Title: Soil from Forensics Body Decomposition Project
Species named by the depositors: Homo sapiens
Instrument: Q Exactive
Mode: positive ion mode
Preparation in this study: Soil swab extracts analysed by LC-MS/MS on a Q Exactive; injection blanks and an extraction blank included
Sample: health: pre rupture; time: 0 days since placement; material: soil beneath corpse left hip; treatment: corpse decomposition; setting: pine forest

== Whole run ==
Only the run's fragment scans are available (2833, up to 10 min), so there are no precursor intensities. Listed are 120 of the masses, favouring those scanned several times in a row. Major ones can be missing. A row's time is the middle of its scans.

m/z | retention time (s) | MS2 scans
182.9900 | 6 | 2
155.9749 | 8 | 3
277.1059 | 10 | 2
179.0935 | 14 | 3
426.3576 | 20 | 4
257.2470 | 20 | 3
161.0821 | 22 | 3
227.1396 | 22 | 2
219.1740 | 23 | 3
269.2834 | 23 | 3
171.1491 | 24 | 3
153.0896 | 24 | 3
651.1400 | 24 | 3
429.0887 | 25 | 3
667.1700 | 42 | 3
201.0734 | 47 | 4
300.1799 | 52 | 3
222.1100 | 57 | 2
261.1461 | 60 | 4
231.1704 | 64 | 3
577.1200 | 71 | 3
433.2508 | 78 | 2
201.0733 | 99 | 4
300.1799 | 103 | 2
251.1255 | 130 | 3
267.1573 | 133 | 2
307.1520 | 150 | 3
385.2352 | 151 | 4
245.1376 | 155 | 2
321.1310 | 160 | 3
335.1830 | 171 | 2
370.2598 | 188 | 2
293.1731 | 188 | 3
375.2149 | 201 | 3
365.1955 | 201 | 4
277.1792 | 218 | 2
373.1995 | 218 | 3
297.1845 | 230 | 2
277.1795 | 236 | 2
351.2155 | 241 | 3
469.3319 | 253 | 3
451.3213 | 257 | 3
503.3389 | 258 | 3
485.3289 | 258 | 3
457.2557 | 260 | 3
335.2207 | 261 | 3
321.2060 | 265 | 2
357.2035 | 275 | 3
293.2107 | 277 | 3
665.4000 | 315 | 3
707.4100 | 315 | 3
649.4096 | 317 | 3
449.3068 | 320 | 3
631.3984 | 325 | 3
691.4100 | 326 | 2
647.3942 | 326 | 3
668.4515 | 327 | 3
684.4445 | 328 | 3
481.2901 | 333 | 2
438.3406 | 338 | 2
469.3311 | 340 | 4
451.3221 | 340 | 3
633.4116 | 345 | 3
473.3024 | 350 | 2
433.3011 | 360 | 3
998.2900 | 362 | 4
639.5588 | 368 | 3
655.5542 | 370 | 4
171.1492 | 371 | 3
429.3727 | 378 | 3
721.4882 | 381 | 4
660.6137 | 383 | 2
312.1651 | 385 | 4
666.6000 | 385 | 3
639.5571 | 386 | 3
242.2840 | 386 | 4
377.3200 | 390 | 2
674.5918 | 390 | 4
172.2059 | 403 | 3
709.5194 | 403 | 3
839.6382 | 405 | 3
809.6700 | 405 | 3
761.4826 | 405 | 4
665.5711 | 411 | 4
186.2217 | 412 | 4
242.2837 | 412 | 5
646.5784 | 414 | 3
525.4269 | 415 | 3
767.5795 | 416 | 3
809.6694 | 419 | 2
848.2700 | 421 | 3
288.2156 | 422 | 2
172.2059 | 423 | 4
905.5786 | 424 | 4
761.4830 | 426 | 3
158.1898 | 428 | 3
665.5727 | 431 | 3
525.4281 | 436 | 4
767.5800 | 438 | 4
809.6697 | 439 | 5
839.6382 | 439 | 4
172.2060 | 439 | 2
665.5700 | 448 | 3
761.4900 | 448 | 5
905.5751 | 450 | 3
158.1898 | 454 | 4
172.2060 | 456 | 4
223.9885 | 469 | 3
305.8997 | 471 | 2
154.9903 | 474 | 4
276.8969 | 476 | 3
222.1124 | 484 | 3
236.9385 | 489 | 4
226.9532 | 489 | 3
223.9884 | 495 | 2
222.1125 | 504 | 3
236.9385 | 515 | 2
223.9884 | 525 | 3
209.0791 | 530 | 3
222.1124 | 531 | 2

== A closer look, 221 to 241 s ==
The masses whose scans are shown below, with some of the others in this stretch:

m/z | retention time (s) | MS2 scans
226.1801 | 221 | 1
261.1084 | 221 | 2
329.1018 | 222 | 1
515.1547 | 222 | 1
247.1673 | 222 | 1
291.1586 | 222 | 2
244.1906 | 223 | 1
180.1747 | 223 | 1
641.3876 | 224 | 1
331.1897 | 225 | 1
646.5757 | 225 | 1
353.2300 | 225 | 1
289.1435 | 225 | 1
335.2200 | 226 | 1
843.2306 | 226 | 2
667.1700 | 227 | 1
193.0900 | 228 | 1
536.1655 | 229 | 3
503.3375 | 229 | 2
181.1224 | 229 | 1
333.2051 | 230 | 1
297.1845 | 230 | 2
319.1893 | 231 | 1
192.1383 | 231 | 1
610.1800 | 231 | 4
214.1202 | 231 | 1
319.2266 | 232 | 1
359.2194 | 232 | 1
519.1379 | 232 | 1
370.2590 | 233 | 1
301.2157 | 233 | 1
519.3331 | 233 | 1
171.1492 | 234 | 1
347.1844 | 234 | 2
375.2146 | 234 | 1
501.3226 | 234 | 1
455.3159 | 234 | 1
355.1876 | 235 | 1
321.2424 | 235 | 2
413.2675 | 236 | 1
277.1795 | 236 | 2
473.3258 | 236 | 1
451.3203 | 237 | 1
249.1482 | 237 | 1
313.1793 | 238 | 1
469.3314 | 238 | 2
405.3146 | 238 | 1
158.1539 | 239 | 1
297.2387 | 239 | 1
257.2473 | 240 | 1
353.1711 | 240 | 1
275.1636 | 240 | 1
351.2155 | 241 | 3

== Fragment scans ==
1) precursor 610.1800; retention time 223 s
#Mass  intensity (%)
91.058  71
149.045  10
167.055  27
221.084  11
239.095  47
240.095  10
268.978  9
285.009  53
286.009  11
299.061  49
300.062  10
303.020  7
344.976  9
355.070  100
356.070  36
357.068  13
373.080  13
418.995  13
Reads as siloxane background ion. (p = 0.95)

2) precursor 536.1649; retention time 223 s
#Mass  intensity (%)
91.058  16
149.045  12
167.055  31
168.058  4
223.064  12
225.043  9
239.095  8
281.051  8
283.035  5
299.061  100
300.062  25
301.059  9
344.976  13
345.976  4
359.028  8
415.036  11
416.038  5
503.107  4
Reads as siloxane background ion. (p = 0.95)

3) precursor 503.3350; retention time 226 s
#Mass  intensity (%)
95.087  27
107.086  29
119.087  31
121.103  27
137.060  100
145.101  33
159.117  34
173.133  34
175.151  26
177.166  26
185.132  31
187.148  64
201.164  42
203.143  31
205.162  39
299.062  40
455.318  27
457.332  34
Ion formula C30H47O6+; adduct and structure open. (p = 0.98). Class: Prenol lipids.
Annotated peaks:
- 457.332 = C29H45O4+ (loss of CH2O2)
- 455.318 = C29H43O4+ (loss of CH4O2)
- 203.143 = C14H19O+
- 201.164 = C15H21+
- 187.148 = C14H19+
- 185.132 = C14H17+
- 173.133 = C13H17+
- 159.117 = C12H15+
- 145.101 = C11H13+
- 137.060 = C8H9O2+
- 107.086 = C8H11+

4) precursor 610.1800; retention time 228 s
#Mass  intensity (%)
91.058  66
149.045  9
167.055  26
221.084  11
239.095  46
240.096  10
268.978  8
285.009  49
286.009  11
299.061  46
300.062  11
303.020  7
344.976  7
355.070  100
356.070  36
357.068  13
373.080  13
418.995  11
Reads as siloxane background ion. (p = 0.95)

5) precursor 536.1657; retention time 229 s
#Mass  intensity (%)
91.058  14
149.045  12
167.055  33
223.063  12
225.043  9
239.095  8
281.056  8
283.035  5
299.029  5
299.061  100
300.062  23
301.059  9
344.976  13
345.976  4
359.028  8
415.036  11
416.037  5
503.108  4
Reads as siloxane background ion. (p = 0.95)

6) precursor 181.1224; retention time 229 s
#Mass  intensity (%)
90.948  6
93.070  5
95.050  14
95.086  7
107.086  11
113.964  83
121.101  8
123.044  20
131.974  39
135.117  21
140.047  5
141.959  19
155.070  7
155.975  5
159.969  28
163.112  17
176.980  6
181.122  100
C11H17O2+; most likely C11H16O2 as [M+H]+. No structure assigned.

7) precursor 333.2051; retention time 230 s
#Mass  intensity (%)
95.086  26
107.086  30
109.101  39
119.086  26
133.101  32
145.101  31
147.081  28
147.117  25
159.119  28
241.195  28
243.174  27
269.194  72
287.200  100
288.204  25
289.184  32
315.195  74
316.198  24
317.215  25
Neutral losses: H2O to 315.195, CH2O2 to 287.200. Small ions: 147.117 C11H15+, 145.101 C11H13+, 119.086 C9H11+, 109.101 C8H13+, 107.086 C8H11+, 95.086 C7H11+.

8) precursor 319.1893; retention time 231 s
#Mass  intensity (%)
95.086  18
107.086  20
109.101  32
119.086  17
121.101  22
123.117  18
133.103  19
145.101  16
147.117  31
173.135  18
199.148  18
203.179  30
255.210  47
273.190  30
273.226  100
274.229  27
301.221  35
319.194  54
Small ions: 147.117 C11H15+, 145.101 C11H13+, 123.117 C9H15+, 119.086 C9H11+, 109.101 C8H13+, 107.086 C8H11+, 95.086 C7H11+.

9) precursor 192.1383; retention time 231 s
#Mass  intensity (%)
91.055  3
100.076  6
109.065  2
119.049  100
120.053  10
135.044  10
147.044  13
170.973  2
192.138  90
Ion formula C12H18NO+; adduct and structure open. (p = 1.00). Class: Benzene and substituted derivatives.
Annotated peaks:
- 192.138 = C12H18NO+ precursor
- 119.049 = C8H7O+ (loss of C4H11N)
- 100.076 = C5H10NO+ (loss of C7H8)

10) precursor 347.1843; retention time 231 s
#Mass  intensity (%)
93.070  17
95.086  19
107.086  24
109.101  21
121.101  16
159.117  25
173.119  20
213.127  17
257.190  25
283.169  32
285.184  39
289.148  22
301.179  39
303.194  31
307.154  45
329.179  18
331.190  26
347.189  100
Neutral losses: CO2 to 303.194, CH2O2 to 301.179, CH2O2 + H2O to 283.169. Tentative formulas, best first: C20H27O5+, score 0.77. Assuming C20H27O5+: assigned product ions: 307.154 C17H23O5+, 303.194 C19H27O3+, 301.179 C19H25O3+, 285.184 C19H25O2+, 283.169 C19H23O2+, 257.190 C18H25O+, 213.127 C15H17O+, 159.117 C12H15+, 109.101 C8H13+, 107.086 C8H11+, 95.086 C7H11+, 93.070 C7H9+.

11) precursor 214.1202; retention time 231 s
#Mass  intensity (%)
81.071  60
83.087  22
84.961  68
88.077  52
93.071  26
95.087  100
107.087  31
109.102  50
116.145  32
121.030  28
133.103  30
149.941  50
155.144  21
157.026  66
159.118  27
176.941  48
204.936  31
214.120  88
Ion formula C12H17NNaO+; adduct and structure open. This ion alone may not settle the call.

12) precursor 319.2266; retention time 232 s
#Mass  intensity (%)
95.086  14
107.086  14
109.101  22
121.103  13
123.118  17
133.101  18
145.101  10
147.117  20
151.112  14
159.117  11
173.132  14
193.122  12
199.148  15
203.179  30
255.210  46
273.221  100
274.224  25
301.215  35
Ion formula C20H31O3+; adduct and structure open. (p = 1.00). Class: Prenol lipids.
Annotated peaks:
- 301.215 = C20H29O2+ (loss of H2O)
- 273.221 = C19H29O+ (loss of CH2O2)
- 255.210 = C19H27+ (loss of CH2O2 + H2O)
- 203.179 = C15H23+
- 199.148 = C15H19+
- 193.122 = C12H17O2+
- 173.132 = C13H17+
- 159.117 = C12H15+
- 151.112 = C10H15O+
- 147.117 = C11H15+
- 145.101 = C11H13+
- 109.101 = C8H13+
- 107.086 = C8H11+
- 95.086 = C7H11+

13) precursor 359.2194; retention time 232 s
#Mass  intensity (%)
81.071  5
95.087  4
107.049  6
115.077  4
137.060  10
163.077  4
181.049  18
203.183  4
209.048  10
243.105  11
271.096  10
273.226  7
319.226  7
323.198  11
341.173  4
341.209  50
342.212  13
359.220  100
C20H32NaO4+; most likely C20H32O4 as [M+Na]+. No structure assigned. (p = 0.78).
Annotated peaks:
- 359.220 = C20H32NaO4+ precursor
- 341.209 = C20H30NaO3+ (loss of H2O)
- 181.049 = C9H9O4+
- 137.060 = C8H9O2+
- 107.049 = C7H7O+

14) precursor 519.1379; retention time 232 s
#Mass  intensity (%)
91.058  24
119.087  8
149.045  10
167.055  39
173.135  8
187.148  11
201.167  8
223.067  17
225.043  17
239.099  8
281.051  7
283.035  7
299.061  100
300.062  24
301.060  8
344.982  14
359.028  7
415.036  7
Reads as siloxane background ion. (p = 0.95)

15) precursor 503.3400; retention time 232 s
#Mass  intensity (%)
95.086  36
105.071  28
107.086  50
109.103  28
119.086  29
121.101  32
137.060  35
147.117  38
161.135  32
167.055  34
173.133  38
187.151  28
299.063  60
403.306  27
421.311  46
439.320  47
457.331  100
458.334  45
Small ions: 173.133 C13H17+, 147.117 C11H15+, 119.086 C9H11+, 107.086 C8H11+, 95.086 C7H11+.

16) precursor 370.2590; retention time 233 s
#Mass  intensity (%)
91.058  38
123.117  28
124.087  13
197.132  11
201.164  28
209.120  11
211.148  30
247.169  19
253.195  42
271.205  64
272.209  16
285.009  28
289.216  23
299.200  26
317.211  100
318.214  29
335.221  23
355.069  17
C20H36NO5+; most likely C20H32O5 as [M+NH4]+. No structure assigned. (p = 0.95).
Annotated peaks:
- 335.221 = C20H31O4+ (loss of H2O + NH3)
- 317.211 = C20H29O3+ (loss of 2 H2O + NH3)
- 299.200 = C20H27O2+
- 289.216 = C19H29O2+
- 271.205 = C19H27O+
- 253.195 = C19H25+
- 201.164 = C15H21+
- 197.132 = C15H17+
- 123.117 = C9H15+

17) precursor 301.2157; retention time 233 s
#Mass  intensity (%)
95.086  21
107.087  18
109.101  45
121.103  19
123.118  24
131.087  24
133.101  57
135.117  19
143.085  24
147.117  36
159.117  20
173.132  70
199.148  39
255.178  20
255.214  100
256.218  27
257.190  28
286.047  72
Small ions: 173.132 C13H17+, 159.117 C12H15+, 147.117 C11H15+, 143.085 C11H11+, 135.117 C10H15+, 109.101 C8H13+, 95.086 C7H11+.

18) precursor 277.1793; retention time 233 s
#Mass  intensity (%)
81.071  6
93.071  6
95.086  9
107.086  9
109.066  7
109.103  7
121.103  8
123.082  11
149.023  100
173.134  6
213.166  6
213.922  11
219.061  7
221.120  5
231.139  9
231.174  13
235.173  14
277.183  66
Neutral losses: CH2O2 to 231.174. Tentative formulas, best first: C17H25O3+, score 0.85. Assuming C17H25O3+: assigned product ions: 231.174 C16H23O+, 231.139 C15H19O2+, 149.023 C8H5O3+, 107.086 C8H11+, 95.086 C7H11+.

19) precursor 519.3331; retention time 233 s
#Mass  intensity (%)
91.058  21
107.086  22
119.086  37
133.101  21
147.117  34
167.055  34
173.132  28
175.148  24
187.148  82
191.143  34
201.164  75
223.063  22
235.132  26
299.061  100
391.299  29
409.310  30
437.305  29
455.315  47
C30H47O7+; most likely C30H46O7 as [M+H]+. No structure assigned. (p = 0.76).
Annotated peaks:
- 455.315 = C29H43O4+ (loss of CH2O2 + H2O)
- 437.305 = C29H41O3+
- 409.310 = C28H41O2+
- 391.299 = C28H39O+
- 235.132 = C14H19O3+
- 201.164 = C15H21+
- 191.143 = C13H19O+
- 187.148 = C14H19+
- 175.148 = C13H19+
- 173.132 = C13H17+
- 167.055 = C5H11O6+
- 147.117 = C11H15+
- 119.086 = C9H11+
- 107.086 = C8H11+

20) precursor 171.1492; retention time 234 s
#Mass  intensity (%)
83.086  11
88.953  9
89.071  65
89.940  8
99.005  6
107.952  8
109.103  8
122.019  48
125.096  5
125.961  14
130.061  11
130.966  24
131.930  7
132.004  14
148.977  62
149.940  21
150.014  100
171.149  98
Best ion formula, uncertain: C9H19N2O+. The call may need more than this one scan. Some main peaks are unassigned, so the spectrum may be mixed.

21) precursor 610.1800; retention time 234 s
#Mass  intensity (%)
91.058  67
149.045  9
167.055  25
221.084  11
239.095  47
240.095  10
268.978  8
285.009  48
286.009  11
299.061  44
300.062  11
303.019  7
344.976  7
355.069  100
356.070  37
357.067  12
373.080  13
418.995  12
Reads as siloxane background ion. (p = 0.95)

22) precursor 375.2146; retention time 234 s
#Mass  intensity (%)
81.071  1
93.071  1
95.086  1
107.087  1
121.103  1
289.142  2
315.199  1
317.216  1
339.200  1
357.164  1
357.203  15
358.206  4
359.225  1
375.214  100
Comes out with scan 16, and the two masses fit one molecule, C20H32O5, as [M+NH4]+ there and [M+Na]+ here. So this ion is probably C20H32NaO5+.
Annotated peaks:
- 375.214 = C20H32NaO5+ precursor
- 357.203 = C20H30NaO4+ (loss of H2O)
- 289.142 = C15H22NaO4+ (loss of C5H10O)
- 95.086 = C7H11+
Candidates for C20H32O5 [M+Na]+, with the chance of each:
- Thromboxane A2, CCCCCC(O)C=CC1OC2CC(O2)C1CC=CCCCC(=O)O (13%)
- not listed (87%)

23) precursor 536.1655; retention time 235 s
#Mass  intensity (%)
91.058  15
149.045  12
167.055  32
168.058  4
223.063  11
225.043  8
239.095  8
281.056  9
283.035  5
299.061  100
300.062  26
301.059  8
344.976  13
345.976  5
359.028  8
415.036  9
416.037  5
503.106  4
Reads as siloxane background ion. (p = 0.95)

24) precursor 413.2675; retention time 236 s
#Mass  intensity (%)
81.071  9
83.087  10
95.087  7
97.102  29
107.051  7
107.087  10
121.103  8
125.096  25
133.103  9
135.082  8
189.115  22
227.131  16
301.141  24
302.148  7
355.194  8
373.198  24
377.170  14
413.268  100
Ion formula C24H38NaO4+; adduct and structure open. A better scan would help confirm this.

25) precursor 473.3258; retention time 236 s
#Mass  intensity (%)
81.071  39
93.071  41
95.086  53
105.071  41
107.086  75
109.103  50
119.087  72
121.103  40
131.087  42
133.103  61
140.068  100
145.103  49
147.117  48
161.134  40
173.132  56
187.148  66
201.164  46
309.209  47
Ion formula C29H45O5+; adduct and structure open. This ion alone may not settle the call.

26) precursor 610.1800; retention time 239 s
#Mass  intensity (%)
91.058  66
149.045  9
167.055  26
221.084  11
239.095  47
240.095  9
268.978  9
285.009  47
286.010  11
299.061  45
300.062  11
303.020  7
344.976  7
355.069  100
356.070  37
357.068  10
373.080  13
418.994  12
Reads as siloxane background ion. (p = 0.95)

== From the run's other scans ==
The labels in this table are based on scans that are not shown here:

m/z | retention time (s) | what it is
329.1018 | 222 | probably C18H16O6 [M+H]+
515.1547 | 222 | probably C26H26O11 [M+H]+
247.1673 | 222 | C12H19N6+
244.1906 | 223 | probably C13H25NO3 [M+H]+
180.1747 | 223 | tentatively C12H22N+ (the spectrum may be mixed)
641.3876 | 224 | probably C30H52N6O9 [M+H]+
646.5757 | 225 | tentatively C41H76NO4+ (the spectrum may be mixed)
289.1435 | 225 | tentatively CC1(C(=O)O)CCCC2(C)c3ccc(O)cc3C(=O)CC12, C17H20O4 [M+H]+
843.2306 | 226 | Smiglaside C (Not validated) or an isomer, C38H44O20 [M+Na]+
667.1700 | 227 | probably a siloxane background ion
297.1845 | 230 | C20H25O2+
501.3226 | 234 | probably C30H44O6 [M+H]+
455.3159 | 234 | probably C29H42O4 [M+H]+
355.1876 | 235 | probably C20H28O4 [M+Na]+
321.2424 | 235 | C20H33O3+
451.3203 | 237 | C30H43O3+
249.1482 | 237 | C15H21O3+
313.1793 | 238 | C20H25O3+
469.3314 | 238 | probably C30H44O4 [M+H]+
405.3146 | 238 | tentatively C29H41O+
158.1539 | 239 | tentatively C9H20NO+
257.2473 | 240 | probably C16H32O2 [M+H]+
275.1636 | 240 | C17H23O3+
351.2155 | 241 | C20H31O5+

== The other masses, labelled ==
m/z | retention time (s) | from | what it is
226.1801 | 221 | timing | probably [M+H-H2O]+ of the molecule that gives 244.1906 (C13H25NO3)
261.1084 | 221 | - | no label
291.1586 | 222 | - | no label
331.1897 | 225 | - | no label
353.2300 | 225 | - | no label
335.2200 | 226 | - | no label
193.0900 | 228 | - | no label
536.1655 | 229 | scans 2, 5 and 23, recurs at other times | probably a siloxane background ion (perhaps background, or a peak's tail)
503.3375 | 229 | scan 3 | C30H47O6+
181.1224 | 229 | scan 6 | probably C11H16O2 [M+H]+
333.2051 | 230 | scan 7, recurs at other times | no label (perhaps background, or a peak's tail)
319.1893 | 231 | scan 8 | no label
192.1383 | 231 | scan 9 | C12H18NO+
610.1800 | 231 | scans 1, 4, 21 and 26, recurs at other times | probably a siloxane background ion (perhaps background, or a peak's tail)
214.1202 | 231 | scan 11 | probably C12H17NNaO+
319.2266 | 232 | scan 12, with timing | probably [M+H-H2O]+ of the molecule that gives 359.2194 (C20H32O4)
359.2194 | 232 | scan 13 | probably C20H32O4 [M+Na]+
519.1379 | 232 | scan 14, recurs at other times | probably a siloxane background ion (perhaps background, or a peak's tail)
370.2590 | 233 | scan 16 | probably C20H32O5 [M+NH4]+
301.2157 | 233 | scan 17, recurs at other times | no label (perhaps background, or a peak's tail)
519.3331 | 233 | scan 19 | probably C30H46O7 [M+H]+
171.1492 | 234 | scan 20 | tentatively C9H19N2O+ (the spectrum may be mixed)
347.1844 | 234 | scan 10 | no label
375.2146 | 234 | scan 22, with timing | probably [M+Na]+ of the molecule that gives 370.2590 (C20H32O5)
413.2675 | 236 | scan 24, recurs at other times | probably C24H38NaO4+ (perhaps background, or a peak's tail)
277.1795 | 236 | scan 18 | no label
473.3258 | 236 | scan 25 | probably C29H45O5+
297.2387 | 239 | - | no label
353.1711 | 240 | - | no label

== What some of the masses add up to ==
- At 223 s, 2 masses probably come from one molecule, C13H25NO3: 244.1906 [M+H]+ and 226.1801 [M+H-H2O]+.
- At 232 s, 2 masses probably come from one molecule, C20H32O4: 359.2194 [M+Na]+ and 319.2266 [M+H-H2O]+.
- At 233 s, 2 masses probably come from one molecule, C20H32O5: 370.2590 [M+NH4]+ and 375.2146 [M+Na]+.